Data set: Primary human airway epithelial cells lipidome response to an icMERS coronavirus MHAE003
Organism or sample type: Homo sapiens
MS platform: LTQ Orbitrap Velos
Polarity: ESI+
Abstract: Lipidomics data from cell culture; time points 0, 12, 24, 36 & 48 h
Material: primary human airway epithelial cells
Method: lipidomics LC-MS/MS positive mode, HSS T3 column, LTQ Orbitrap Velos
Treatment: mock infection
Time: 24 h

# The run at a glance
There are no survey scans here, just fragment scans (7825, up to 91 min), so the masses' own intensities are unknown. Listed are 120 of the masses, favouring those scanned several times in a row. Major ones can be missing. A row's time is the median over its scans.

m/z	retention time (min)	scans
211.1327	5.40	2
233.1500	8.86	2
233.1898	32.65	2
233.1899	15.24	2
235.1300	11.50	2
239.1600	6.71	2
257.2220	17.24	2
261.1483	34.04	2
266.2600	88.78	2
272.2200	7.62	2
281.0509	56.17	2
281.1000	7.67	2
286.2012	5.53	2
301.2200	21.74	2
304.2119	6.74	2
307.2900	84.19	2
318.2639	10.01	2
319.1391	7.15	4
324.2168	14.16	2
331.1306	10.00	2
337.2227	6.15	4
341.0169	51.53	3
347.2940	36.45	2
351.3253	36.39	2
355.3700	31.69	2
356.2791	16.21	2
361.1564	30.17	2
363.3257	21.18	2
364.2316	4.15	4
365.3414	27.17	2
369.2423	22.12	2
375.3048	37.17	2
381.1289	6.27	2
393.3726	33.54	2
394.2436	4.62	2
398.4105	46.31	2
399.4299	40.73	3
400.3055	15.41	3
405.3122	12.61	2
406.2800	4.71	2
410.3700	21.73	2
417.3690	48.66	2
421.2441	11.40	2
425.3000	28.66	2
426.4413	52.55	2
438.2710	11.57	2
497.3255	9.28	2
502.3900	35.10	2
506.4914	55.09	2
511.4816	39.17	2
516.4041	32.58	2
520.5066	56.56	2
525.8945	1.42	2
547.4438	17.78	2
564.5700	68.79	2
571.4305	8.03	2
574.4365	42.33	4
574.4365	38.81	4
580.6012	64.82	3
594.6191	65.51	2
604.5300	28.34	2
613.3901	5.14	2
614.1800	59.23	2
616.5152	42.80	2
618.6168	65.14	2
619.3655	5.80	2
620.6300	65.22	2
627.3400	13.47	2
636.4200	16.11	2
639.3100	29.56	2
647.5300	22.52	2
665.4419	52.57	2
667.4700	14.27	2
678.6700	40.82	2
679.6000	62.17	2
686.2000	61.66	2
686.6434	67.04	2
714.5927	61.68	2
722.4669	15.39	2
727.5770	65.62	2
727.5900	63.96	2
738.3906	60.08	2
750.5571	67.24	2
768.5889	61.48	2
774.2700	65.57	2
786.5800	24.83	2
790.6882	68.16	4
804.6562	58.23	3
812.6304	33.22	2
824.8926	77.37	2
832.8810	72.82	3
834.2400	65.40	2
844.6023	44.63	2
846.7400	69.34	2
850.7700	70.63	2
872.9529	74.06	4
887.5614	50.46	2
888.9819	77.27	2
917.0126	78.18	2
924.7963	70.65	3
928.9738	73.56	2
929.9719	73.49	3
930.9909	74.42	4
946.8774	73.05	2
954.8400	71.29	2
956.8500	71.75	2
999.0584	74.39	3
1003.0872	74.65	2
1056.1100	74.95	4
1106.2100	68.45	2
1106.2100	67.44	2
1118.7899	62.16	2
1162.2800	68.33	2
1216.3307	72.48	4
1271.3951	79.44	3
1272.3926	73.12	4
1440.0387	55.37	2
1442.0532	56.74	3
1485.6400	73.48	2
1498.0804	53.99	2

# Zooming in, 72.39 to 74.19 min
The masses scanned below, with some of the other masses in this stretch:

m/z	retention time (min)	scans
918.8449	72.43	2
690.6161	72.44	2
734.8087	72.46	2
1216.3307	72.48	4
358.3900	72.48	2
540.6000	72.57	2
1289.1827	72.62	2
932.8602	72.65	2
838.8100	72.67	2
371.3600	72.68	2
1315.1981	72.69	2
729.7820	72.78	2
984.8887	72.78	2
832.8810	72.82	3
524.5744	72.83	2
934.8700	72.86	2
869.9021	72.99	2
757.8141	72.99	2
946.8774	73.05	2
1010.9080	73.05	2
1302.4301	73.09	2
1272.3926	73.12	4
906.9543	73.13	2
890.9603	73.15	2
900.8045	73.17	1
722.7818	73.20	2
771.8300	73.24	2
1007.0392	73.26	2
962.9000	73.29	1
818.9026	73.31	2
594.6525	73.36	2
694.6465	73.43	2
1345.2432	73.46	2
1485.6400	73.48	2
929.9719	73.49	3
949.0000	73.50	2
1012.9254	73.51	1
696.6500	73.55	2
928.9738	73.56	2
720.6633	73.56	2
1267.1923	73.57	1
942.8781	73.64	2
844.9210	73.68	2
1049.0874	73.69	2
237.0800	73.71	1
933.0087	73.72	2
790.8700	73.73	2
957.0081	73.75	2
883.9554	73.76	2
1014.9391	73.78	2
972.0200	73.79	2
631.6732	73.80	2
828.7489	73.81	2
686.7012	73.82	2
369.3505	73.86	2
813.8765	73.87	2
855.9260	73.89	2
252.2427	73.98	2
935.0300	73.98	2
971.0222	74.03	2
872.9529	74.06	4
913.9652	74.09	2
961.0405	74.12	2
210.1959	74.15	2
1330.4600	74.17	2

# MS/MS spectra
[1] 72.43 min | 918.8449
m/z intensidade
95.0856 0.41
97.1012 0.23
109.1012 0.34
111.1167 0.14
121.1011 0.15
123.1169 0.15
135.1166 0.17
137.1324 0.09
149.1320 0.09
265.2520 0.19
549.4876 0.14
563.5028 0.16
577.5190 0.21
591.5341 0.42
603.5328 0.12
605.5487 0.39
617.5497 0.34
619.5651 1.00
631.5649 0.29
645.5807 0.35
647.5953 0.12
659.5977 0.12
[M+NH4]+ of TG 55:2, C58H108O6 (rule-based lipid annotation).

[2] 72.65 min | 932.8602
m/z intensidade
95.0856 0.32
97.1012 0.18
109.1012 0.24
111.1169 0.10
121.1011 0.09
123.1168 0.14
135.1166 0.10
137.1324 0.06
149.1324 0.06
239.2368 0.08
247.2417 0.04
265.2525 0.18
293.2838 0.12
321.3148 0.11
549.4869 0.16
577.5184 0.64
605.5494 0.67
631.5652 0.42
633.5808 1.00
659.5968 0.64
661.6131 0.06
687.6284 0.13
Lipid: TG 56:2 (C59H110O6, [M+NH4]+).

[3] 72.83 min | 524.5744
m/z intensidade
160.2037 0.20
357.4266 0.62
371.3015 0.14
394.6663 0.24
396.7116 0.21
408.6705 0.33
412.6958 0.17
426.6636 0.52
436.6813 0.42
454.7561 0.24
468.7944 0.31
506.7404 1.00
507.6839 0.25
Ion formula C35H74NO+; adduct and structure open. This scan alone may not settle the call.

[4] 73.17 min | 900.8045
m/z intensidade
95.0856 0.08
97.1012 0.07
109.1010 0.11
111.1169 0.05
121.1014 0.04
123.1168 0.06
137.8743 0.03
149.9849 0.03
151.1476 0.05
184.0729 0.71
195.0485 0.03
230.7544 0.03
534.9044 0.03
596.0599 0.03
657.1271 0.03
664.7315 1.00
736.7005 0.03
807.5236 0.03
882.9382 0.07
Small ions: 151.1476 C11H19+, 123.1168 C9H15+, 109.1010 C8H13+, 97.1012 C7H13+, 95.0856 C7H11+. No confident formula. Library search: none.

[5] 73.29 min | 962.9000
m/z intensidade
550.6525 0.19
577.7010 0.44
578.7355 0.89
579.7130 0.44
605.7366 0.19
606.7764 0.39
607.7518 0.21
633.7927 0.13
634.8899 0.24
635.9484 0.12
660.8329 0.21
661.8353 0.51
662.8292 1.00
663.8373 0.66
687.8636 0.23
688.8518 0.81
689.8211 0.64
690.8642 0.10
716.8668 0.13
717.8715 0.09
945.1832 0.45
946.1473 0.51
Ion formula probably C61H118NO6+. What was isolated is the M+2 isotope of that ion.

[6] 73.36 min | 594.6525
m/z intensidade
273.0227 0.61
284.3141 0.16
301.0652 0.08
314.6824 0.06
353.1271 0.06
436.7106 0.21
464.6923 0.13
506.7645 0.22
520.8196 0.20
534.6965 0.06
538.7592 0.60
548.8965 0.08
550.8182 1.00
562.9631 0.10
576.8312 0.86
Ion formula C40H84NO+; adduct and structure open. This scan alone may not settle the call.

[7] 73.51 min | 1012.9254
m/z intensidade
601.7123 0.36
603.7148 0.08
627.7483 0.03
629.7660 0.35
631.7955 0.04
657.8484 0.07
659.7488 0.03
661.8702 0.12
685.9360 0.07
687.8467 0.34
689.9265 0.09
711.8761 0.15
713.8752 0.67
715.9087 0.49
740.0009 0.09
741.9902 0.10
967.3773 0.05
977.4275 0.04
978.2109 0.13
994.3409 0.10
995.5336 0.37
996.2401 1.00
Ion formula probably C65H122NO6+.

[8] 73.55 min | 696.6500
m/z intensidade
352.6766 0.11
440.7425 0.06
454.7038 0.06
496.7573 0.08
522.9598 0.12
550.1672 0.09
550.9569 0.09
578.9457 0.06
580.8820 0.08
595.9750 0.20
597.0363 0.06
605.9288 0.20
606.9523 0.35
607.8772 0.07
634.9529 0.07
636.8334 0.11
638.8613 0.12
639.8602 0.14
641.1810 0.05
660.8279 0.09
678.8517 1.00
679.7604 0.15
Ion formula C43H86NO5+; adduct and structure open. This scan alone may not settle the call.

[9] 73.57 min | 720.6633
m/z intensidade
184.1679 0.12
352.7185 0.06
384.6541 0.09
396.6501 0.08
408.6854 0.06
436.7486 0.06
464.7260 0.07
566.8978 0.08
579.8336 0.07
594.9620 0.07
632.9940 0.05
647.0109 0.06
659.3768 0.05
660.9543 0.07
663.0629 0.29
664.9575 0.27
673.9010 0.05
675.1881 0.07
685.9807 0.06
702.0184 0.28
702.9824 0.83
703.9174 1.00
Ion formula probably C49H86NO2+. This scan alone may not settle the call.

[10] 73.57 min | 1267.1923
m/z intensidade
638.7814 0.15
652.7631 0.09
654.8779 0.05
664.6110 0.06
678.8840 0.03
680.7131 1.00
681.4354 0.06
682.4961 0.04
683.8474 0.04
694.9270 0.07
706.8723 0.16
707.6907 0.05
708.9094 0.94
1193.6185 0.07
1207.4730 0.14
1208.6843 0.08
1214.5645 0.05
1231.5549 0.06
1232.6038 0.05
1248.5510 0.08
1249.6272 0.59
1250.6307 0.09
Ion formula probably C86H156NO4+. This ion alone may not settle the call. Much of the strong signal is not assigned to this ion.

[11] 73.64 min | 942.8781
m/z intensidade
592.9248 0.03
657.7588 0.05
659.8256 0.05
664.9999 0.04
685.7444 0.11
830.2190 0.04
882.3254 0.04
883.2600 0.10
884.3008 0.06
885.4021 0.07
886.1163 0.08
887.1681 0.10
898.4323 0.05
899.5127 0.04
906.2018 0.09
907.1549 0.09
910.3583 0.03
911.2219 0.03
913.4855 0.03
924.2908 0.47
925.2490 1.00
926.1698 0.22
Ion formula probably C61H116NO5+. This scan alone may not settle the call.

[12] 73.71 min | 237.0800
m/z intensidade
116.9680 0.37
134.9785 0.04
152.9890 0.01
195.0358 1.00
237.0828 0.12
Likely inorganic or metal-containing ion.

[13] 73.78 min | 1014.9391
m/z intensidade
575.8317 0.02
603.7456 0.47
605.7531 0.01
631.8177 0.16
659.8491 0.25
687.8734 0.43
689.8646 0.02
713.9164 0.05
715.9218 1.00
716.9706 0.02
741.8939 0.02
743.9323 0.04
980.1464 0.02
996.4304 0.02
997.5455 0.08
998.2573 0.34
Ion formula probably C65H124NO6+. This scan alone may not settle the call.

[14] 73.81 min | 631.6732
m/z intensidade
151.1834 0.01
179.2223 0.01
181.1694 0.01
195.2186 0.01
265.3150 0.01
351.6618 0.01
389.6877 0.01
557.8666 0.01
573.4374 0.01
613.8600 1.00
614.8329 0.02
Ion formula C44H87O+; adduct and structure open. This scan alone may not settle the call. Much of the strong signal is not assigned to this ion.

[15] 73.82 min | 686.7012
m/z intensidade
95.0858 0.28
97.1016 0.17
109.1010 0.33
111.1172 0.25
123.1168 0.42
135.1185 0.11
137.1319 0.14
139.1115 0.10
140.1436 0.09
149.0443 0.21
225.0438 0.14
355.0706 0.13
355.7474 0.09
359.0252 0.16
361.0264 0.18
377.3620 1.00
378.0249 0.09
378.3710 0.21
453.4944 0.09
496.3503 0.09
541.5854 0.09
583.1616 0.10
Small ions: 123.1168 C9H15+, 111.1172 C8H15+, 109.1010 C8H13+, 97.1016 C7H13+, 95.0858 C7H11+. No confident formula. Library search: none.

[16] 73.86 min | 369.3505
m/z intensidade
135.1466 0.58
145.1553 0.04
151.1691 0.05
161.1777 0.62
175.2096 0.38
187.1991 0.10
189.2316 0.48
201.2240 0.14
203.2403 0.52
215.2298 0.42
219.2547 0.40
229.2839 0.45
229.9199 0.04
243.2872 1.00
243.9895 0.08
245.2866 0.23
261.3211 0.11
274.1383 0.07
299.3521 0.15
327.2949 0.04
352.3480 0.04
Ion formula C27H45+; adduct and structure open. This scan alone may not settle the call. Much of the strong signal is not assigned to this ion.

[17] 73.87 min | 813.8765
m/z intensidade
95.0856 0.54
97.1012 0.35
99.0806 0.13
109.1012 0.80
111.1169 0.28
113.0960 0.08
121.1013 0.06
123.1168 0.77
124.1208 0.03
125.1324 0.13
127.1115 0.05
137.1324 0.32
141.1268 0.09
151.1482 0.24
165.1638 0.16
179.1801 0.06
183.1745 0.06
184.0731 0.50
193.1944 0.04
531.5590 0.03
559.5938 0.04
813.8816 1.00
Small ions: 137.1324 C10H17+, 123.1168 C9H15+, 109.1012 C8H13+, 97.1012 C7H13+, 95.0856 C7H11+. No confident formula. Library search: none.

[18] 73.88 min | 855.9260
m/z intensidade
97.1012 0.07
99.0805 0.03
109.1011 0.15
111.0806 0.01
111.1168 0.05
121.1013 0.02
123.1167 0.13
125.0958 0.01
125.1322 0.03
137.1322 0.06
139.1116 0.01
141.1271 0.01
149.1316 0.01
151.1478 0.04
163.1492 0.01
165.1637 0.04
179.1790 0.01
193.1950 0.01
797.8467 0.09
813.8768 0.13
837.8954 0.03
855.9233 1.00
Losses from the precursor: C3H6 to 813.8768. Small ions: 137.1322 C10H17+, 123.1167 C9H15+, 111.1168 C8H15+, 109.1011 C8H13+, 97.1012 C7H13+. No confident formula. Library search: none.

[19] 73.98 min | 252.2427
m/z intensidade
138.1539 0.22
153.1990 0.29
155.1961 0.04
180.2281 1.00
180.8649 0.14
Ion formula C15H30N3+; adduct and structure open. This scan alone may not settle the call. Much of the strong signal is not assigned to this ion.

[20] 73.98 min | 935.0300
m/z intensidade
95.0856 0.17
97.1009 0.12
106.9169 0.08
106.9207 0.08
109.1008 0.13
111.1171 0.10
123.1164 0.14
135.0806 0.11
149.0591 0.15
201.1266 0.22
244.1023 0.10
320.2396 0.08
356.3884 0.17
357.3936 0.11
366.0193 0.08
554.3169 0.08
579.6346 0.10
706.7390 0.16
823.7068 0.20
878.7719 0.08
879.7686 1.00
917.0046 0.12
Small ions: 123.1164 C9H15+, 111.1171 C8H15+, 109.1008 C8H13+, 97.1009 C7H13+, 95.0856 C7H11+. No confident formula. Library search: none.

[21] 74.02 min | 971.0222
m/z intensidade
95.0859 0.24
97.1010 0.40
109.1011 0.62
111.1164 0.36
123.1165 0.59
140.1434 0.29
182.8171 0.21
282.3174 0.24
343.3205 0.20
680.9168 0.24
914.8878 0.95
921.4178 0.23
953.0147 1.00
Losses from the precursor: H2O to 953.0147. Small ions: 140.1434 C9H18N+, 123.1165 C9H15+, 111.1164 C8H15+, 109.1011 C8H13+, 97.1010 C7H13+. No confident formula. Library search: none.

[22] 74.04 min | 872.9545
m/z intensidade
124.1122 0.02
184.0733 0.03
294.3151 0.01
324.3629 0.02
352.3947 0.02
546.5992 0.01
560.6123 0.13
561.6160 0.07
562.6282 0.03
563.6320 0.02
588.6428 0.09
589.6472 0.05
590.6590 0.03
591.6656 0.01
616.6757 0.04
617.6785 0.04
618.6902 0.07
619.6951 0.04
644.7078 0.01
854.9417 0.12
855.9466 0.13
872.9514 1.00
Losses from the precursor: H2O to 854.9417. Small ions: 124.1122 C8H14N+. No confident formula. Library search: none.

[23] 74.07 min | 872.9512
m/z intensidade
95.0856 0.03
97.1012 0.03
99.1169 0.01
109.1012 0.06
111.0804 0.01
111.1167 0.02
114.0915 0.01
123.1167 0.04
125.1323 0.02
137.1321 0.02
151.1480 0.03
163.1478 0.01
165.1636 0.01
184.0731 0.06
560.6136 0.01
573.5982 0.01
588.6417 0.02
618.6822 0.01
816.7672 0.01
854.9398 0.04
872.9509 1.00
Losses from the precursor: H2O to 854.9398. Small ions: 151.1480 C11H19+, 123.1167 C9H15+, 109.1012 C8H13+, 97.1012 C7H13+, 95.0856 C7H11+. No confident formula. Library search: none.

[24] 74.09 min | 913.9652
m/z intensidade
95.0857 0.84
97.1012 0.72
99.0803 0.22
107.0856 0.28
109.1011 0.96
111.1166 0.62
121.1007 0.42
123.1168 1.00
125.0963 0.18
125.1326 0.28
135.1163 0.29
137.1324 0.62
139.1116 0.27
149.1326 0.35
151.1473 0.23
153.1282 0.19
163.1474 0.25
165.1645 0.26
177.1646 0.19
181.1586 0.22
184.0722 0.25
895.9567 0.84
Losses from the precursor: H2O to 895.9567. Small ions: 123.1168 C9H15+, 111.1166 C8H15+, 109.1011 C8H13+, 97.1012 C7H13+, 95.0857 C7H11+. No confident formula. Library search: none.

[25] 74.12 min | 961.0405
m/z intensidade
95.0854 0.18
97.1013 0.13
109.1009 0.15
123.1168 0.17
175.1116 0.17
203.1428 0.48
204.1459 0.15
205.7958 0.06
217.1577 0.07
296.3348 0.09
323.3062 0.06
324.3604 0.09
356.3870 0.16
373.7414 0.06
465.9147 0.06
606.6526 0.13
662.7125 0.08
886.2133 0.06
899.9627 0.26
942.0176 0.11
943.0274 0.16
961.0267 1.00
Losses from the precursor: H2O to 943.0274. Small ions: 123.1168 C9H15+, 109.1009 C8H13+, 97.1013 C7H13+, 95.0854 C7H11+. No confident formula. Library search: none.

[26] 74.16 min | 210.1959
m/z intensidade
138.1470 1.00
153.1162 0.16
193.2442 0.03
Ion formula C12H24N3+; adduct and structure open. This scan alone may not settle the call. Much of the strong signal is not assigned to this ion.

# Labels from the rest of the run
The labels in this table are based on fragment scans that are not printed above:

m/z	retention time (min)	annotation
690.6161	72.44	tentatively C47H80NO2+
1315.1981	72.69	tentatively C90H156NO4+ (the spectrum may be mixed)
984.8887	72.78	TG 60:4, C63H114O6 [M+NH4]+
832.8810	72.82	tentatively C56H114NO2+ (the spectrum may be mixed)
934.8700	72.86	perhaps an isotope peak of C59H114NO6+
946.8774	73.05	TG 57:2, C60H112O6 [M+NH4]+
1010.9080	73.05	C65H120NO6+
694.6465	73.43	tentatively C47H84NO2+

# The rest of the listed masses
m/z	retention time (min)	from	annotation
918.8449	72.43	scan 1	TG 55:2, C58H108O6 [M+NH4]+
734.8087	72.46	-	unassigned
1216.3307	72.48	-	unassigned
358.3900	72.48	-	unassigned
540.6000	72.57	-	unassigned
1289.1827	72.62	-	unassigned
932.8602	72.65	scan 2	TG 56:2, C59H110O6 [M+NH4]+
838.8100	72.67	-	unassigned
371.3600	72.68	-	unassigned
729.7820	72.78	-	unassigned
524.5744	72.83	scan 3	probably C35H74NO+
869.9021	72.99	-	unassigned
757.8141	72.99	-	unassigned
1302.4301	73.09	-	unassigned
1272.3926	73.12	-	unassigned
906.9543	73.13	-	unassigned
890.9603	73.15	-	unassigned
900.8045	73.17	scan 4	unassigned
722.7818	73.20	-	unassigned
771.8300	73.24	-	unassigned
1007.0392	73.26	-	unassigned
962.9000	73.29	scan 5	perhaps an isotope peak of C61H118NO6+
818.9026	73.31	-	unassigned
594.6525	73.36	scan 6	probably C40H84NO+
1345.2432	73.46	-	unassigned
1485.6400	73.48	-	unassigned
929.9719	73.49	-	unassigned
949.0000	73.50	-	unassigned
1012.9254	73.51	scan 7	tentatively C65H122NO6+
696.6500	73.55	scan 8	probably C43H86NO5+
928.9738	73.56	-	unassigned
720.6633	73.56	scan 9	tentatively C49H86NO2+
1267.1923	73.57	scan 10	tentatively C86H156NO4+ (the spectrum may be mixed)
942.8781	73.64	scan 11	tentatively C61H116NO5+
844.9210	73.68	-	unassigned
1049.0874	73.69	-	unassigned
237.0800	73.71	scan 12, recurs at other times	probably an inorganic or metal-containing ion (perhaps background, or a peak's tail)
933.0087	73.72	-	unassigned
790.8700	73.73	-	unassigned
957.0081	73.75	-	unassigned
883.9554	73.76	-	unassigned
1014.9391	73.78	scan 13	tentatively C65H124NO6+
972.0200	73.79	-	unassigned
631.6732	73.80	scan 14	probably C44H87O+ (the spectrum may be mixed)
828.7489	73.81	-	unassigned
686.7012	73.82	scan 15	unassigned
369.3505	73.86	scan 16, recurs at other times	probably C27H45+ (the spectrum may be mixed) (perhaps background, or a peak's tail)
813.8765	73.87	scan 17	unassigned
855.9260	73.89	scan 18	unassigned
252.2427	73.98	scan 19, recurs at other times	probably C15H30N3+ (the spectrum may be mixed) (perhaps background, or a peak's tail)
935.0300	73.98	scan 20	unassigned
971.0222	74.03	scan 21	unassigned
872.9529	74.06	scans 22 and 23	unassigned
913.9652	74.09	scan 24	unassigned
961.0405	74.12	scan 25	unassigned
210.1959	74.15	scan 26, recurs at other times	probably C12H24N3+ (the spectrum may be mixed) (perhaps background, or a peak's tail)
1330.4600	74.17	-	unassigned